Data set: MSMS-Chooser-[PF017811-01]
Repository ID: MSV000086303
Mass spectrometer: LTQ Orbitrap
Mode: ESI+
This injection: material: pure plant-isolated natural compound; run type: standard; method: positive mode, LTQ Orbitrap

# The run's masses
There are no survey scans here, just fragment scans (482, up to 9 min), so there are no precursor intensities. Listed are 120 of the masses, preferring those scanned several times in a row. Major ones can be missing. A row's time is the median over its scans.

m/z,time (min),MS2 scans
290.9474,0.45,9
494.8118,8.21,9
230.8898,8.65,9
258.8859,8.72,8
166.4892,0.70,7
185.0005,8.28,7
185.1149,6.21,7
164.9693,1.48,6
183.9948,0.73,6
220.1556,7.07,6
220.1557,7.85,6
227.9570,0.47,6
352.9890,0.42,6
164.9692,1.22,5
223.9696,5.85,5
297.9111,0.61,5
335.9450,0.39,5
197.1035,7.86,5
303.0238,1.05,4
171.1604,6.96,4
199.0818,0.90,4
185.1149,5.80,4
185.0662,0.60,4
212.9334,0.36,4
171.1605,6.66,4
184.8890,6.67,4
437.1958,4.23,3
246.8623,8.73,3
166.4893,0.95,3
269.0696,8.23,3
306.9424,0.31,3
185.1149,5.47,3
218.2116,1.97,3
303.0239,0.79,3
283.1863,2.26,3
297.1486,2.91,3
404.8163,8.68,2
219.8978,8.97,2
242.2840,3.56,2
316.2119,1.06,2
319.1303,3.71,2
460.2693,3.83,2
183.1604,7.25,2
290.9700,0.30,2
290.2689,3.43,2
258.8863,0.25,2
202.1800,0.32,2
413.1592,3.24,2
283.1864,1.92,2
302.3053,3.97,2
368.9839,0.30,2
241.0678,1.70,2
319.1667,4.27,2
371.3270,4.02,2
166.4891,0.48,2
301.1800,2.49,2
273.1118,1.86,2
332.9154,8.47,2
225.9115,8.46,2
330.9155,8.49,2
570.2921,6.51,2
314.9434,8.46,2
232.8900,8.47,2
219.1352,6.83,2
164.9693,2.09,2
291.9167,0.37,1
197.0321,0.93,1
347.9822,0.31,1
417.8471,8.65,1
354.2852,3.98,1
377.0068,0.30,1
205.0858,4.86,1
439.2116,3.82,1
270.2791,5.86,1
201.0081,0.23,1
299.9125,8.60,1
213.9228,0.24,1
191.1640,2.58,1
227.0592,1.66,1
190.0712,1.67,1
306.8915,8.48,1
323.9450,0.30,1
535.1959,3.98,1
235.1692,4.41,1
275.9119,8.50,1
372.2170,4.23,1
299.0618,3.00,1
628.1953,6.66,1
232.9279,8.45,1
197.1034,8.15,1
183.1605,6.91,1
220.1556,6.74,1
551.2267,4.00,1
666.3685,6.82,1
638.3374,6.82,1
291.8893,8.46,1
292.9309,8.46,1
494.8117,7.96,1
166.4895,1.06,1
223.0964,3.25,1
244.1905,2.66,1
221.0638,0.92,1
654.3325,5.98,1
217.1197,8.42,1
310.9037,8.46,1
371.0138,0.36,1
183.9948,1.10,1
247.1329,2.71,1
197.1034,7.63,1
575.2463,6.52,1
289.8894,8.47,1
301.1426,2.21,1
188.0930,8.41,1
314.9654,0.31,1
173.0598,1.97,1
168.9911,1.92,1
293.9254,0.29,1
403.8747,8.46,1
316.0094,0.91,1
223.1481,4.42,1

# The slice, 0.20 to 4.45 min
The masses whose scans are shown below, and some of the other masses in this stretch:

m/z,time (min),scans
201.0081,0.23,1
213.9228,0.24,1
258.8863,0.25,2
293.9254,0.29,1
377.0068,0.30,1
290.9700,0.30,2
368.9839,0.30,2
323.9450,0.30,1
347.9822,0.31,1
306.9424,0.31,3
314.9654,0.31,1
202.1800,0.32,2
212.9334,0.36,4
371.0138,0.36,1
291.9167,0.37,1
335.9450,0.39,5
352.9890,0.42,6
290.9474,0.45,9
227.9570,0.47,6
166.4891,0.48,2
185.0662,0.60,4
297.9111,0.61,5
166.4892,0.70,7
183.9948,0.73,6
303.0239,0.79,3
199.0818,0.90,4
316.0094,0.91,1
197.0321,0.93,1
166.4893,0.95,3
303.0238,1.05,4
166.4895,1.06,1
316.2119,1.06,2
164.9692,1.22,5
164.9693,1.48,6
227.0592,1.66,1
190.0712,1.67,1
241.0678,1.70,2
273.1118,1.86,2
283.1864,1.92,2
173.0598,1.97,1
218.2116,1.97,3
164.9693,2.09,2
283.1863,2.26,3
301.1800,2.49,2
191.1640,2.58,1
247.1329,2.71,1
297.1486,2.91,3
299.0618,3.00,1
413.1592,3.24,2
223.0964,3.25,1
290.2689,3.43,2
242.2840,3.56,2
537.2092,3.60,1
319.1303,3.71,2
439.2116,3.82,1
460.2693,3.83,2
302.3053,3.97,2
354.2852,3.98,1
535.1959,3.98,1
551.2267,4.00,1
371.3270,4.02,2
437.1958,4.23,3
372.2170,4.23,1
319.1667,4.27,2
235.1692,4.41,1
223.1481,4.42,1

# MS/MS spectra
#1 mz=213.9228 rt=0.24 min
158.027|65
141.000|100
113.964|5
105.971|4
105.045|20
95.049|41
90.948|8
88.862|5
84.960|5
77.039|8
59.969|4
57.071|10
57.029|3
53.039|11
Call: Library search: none. Formula: undetermined.

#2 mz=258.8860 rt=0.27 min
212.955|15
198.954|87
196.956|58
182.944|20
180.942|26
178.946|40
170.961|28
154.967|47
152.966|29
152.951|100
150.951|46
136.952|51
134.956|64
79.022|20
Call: Reads as inorganic or metal-containing ion. This scan alone may not settle the call. Estimated probability 0.78.

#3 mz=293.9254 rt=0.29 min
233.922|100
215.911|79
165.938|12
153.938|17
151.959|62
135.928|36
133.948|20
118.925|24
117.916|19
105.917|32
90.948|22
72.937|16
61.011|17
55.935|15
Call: Reads as inorganic or metal-containing ion. Estimated probability 0.65.

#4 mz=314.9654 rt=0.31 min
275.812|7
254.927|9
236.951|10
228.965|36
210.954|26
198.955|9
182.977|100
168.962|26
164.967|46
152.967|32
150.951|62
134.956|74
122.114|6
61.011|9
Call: Reads as inorganic or metal-containing ion. Estimated probability 0.65.

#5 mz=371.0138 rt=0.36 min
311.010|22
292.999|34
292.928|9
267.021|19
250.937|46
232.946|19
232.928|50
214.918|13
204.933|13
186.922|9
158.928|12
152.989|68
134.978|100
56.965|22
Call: Reads as inorganic or metal-containing ion. Estimated probability 0.65.

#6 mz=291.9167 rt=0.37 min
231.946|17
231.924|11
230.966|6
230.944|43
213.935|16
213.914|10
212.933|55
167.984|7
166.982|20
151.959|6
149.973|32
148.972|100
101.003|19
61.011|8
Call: Reads as inorganic or metal-containing ion. Estimated probability 0.80.

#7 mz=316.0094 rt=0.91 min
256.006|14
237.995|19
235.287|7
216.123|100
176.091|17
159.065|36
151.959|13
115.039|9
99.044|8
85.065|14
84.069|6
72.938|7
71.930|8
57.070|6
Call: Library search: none. Formula: undetermined.

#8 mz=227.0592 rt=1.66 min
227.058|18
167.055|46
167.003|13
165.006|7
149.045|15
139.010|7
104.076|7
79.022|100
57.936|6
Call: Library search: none. Candidate ion formulas, none certain: C7H15O6S+, score 0.18.

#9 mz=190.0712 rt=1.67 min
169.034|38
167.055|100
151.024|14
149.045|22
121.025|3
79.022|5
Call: Reads as siloxane background ion. Estimated probability 0.95.

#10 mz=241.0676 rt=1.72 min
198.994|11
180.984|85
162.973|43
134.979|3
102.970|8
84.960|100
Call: Reads as inorganic or metal-containing ion. Estimated probability 0.80.

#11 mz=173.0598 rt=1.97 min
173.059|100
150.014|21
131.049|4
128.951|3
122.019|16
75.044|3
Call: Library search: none. Formula: undetermined. Precursor loses C2H2O to 131.049.

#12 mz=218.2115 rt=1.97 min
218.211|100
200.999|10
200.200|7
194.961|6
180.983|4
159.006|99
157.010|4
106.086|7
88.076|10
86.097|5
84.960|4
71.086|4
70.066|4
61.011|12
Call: The ion is C12H28NO2+. Some main peaks are unassigned, so the spectrum may be mixed.

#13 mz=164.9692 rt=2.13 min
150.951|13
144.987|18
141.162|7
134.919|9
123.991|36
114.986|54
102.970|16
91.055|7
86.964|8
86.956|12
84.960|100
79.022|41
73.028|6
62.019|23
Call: Reads as inorganic or metal-containing ion. This scan alone may not settle the call. Estimated probability 0.78.

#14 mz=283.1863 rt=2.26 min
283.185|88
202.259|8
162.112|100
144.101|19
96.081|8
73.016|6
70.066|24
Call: [M+H]+ of C11H26N2O6; best candidate, uncertain: Bis-tris propane, OCC(CO)(CO)NCCCNC(CO)(CO)CO. Estimated probability 0.60. Class: Organonitrogen compounds.
Fragment ions: m/z 70.066 C4H8N+; m/z 96.081 C6H10N+; m/z 144.101 C7H14NO2+; m/z 162.112 C7H16NO3+; m/z 283.185 C11H27N2O6+ precursor
Chance of each structure for C11H26N2O6 [M+H]+: 0.60 Bis-tris propane, OCC(CO)(CO)NCCCNC(CO)(CO)CO; 0.40 not listed

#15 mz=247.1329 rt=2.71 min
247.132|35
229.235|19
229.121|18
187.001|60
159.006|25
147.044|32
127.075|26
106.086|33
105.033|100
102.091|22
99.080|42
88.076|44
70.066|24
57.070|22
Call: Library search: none. Formula: undetermined. Precursor loses H2O to 229.121.

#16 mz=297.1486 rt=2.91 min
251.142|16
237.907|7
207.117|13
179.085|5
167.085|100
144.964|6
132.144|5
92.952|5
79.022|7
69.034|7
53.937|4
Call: The ion is C19H21O3+. Estimated probability 0.98.
Fragment ions: m/z 69.034 C4H5O+; m/z 167.085 C13H11+; m/z 179.085 C14H11+; m/z 207.117 C16H15+ (loss of C3H6O3); m/z 251.142 C18H19O+ (loss of CH2O2)

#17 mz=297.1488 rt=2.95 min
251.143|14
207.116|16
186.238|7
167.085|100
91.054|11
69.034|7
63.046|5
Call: The ion is C19H21O3+. Estimated probability 0.98.
Fragment ions: m/z 69.034 C4H5O+; m/z 91.054 C7H7+; m/z 167.085 C13H11+; m/z 207.116 C16H15+ (loss of C3H6O3); m/z 251.143 C18H19O+ (loss of CH2O2)

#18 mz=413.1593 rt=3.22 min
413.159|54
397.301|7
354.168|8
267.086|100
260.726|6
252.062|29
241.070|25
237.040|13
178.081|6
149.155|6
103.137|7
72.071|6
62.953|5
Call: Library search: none. Candidate ion formulas, none certain: C23H25O7+, score 0.93. The first would be C23H24O7 as [M+H]+. Under C23H25O7+: assigned product ions: 267.086 C13H15O6+, 241.070 C11H13O6+, 237.040 C11H9O6+.

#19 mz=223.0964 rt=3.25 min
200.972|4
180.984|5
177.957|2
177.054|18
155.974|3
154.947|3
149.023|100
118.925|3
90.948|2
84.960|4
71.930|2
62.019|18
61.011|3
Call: [M+H]+ of C12H14O4, probably Diethyl phthalate, CCOC(=O)c1ccccc1C(=O)OCC. Estimated probability 0.90. Class: Benzene and substituted derivatives.
Fragment ions: m/z 149.023 C8H5O3+ (loss of C4H10O); m/z 177.054 C10H9O3+ (loss of C2H6O)
Chance of each structure for C12H14O4 [M+H]+: 0.90 Diethyl phthalate, CCOC(=O)c1ccccc1C(=O)OCC; 0.05 3,3-diethoxy-2-benzofuran-1-one, CCOC1(OCC)OC(=O)c2ccccc21; 0.05 not listed

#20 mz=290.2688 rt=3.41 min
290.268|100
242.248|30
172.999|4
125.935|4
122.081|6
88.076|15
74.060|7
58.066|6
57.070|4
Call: [M+H]+ of C16H35NO3; a weak lead is N,N-bis(2-hydroxyethyl)dodecan-1-amine oxide, CCCCCCCCCCCC[N+]([O-])(CCO)CCO or something close to it. Estimated probability 0.53. Class: Organonitrogen compounds.
Fragment ions: m/z 57.070 C4H9+; m/z 58.066 C3H8N+; m/z 74.060 C3H8NO+; m/z 88.076 C4H10NO+; m/z 122.081 C4H12NO3+; m/z 242.248 C15H32NO+ (loss of CH4O2); m/z 290.268 C16H36NO3+ precursor

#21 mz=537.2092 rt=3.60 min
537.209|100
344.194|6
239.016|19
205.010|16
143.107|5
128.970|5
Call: Ion formula probably C28H34NaO9+. Estimated probability 0.89.
Fragment ions: m/z 143.107 C8H15O2+; m/z 205.010 C8H6NaO5+; m/z 239.016 C8H8NaO7+; m/z 344.194 C19H29NaO4+•; m/z 537.209 C28H34NaO9+ precursor

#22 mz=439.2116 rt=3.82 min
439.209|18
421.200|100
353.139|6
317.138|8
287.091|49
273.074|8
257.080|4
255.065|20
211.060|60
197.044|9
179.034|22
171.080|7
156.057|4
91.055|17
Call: The ion is C26H31O6+. Estimated probability 0.96.
Fragment ions: m/z 91.055 C7H7+; m/z 171.080 C12H11O+; m/z 179.034 C9H7O4+; m/z 197.044 C9H9O5+; m/z 211.060 C10H11O5+; m/z 255.065 C15H11O4+; m/z 257.080 C15H13O4+; m/z 273.074 C15H13O5+; m/z 287.091 C16H15O5+; m/z 317.138 C18H21O5+; m/z 353.139 C21H21O5+ (loss of C5H10O); m/z 421.200 C26H29O5+ (loss of H2O); m/z 439.209 C26H31O6+ precursor

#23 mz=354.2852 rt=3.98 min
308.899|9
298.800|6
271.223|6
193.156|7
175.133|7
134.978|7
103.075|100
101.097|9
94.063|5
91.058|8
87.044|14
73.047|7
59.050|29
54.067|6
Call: Likely formula C17H36O6 ([M+NH4]+, ion C17H40NO6+). Estimated probability 0.90. Class: Organooxygen compounds.
Fragment ions: m/z 59.050 C3H7O+; m/z 87.044 C4H7O2+; m/z 101.097 C6H13O+; m/z 103.075 C5H11O2+; m/z 175.133 C9H19O3+
Chance of each structure for C17H36O6 [M+NH4]+: 0.42 CCCCOCCOCCOCOCCOCCOCCCC; 0.58 not listed

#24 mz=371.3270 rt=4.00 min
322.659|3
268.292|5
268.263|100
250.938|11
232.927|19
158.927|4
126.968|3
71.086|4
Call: The ion is C21H43N2O3+. Estimated probability 0.94.
Fragment ions: m/z 71.086 C5H11+; m/z 268.263 C17H34NO+

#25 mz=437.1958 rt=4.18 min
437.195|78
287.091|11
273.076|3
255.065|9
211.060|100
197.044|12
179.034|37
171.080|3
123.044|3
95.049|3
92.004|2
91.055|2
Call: Ion formula probably C26H29O6+. Estimated probability 0.59.
Fragment ions: m/z 179.034 C9H7O4+; m/z 197.044 C9H9O5+; m/z 211.060 C10H11O5+; m/z 255.065 C15H11O4+; m/z 287.091 C16H15O5+; m/z 437.195 C26H29O6+ precursor
Chance of each structure for C26H28O6 [M+H]+: 0.10 COC(=O)CC(c1ccc(OCc2ccc(C(C)C)cc2)cc1)c1oc(C)cc(=O)c1O (in silico); 0.90 not listed

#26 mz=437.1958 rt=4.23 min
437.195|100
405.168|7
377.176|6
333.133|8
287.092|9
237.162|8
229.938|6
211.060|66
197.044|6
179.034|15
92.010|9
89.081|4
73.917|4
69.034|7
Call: Ion formula probably C26H29O6+. Estimated probability 0.59.
Fragment ions: m/z 69.034 C4H5O+; m/z 179.034 C9H7O4+; m/z 197.044 C9H9O5+; m/z 211.060 C10H11O5+; m/z 287.092 C16H15O5+; m/z 333.133 C18H21O6+; m/z 377.176 C24H25O4+ (loss of C2H4O2); m/z 405.168 C25H25O5+ (loss of CH4O); m/z 437.195 C26H29O6+ precursor

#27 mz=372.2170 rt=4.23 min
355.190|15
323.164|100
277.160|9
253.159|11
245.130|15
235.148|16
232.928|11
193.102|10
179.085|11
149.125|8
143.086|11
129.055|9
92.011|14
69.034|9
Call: Ion formula probably C22H30NO4+. Estimated probability 0.76.
Fragment ions: m/z 69.034 C4H5O+; m/z 129.055 C6H9O3+; m/z 143.086 C11H11+; m/z 179.085 C14H11+; m/z 193.102 C15H13+; m/z 235.148 C18H19+; m/z 253.159 C18H21O+; m/z 277.160 C20H21O+; m/z 323.164 C21H23O3+; m/z 355.190 C22H27O4+ (loss of NH3)
Chance of each structure for C22H26O4 [M+NH4]+: 0.10 methyl 4-[2-(4-methoxy-4-oxobutyl)-3-phenylphenyl]butanoate, COC(=O)CCCc1cccc(-c2ccccc2)c1CCCC(=O)OC; 0.06 COC(=O)C1CCC2c3cc(OC)c4cc(OC)ccc4c3CCC12C; 0.84 not listed

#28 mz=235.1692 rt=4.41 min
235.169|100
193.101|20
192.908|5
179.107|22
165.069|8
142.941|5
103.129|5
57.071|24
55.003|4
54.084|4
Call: [M+H]+ of C15H22O2; a weak lead is 3,5-Ditert-butyl-4-hydroxybenzaldehyde, CC(C)(C)c1cc(C=O)cc(C(C)(C)C)c1O or something close to it.

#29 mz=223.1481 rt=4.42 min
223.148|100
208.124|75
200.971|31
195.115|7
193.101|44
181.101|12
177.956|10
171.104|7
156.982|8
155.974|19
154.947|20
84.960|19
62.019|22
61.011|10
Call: Ion formula probably C17H19+. The call may need more than this one scan.

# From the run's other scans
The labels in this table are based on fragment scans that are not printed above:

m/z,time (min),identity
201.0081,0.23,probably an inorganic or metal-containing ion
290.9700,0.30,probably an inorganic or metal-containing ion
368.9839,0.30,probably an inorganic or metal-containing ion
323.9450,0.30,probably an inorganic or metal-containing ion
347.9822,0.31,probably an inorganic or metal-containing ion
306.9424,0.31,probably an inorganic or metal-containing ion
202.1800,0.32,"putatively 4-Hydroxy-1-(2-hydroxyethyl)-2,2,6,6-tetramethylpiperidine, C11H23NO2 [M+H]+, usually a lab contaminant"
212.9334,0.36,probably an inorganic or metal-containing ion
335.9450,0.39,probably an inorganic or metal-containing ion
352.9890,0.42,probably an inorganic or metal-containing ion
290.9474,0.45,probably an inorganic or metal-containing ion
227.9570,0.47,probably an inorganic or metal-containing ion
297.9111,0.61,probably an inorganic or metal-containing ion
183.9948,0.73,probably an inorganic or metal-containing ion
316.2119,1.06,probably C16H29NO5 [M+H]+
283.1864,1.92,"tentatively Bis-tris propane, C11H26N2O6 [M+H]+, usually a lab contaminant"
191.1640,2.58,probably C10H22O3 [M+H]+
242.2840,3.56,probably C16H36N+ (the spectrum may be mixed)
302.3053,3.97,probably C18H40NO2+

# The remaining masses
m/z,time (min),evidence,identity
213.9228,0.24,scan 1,unlabelled
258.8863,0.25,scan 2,probably an inorganic or metal-containing ion
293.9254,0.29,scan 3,probably an inorganic or metal-containing ion
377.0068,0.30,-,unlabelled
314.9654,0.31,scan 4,probably an inorganic or metal-containing ion
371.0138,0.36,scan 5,probably an inorganic or metal-containing ion
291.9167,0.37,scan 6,probably an inorganic or metal-containing ion
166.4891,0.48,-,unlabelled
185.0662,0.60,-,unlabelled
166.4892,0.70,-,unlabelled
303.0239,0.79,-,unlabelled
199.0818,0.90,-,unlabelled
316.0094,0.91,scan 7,unlabelled
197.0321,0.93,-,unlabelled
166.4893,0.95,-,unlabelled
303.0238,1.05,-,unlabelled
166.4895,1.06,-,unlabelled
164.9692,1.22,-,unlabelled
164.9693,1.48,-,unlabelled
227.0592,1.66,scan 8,unlabelled
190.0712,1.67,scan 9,probably a siloxane background ion
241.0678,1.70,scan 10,probably an inorganic or metal-containing ion
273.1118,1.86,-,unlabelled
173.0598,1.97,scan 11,unlabelled
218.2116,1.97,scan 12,probably C12H28NO2+ (the spectrum may be mixed)
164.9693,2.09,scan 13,probably an inorganic or metal-containing ion
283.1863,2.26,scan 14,"tentatively Bis-tris propane, C11H26N2O6 [M+H]+, usually a lab contaminant"
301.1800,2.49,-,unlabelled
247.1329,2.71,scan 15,unlabelled
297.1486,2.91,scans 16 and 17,C19H21O3+
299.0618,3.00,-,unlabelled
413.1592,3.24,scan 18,unlabelled
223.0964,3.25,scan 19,"likely Diethyl phthalate, C12H14O4 [M+H]+, usually a lab contaminant"
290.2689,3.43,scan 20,"tentatively N,N-bis(2-hydroxyethyl)dodecan-1-amine oxide or an isomer, C16H35NO3 [M+H]+, usually a lab contaminant"
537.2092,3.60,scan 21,tentatively C28H34NaO9+
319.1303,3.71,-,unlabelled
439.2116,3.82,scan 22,C26H31O6+
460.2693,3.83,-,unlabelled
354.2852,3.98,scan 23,probably C17H36O6 [M+NH4]+
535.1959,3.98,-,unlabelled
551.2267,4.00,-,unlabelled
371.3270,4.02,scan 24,C21H43N2O3+
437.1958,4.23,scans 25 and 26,tentatively C26H29O6+
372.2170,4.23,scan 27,tentatively C22H30NO4+
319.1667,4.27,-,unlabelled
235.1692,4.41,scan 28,"tentatively 3,5-Ditert-butyl-4-hydroxybenzaldehyde or an isomer, C15H22O2 [M+H]+, usually a lab contaminant"
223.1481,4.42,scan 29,tentatively C17H19+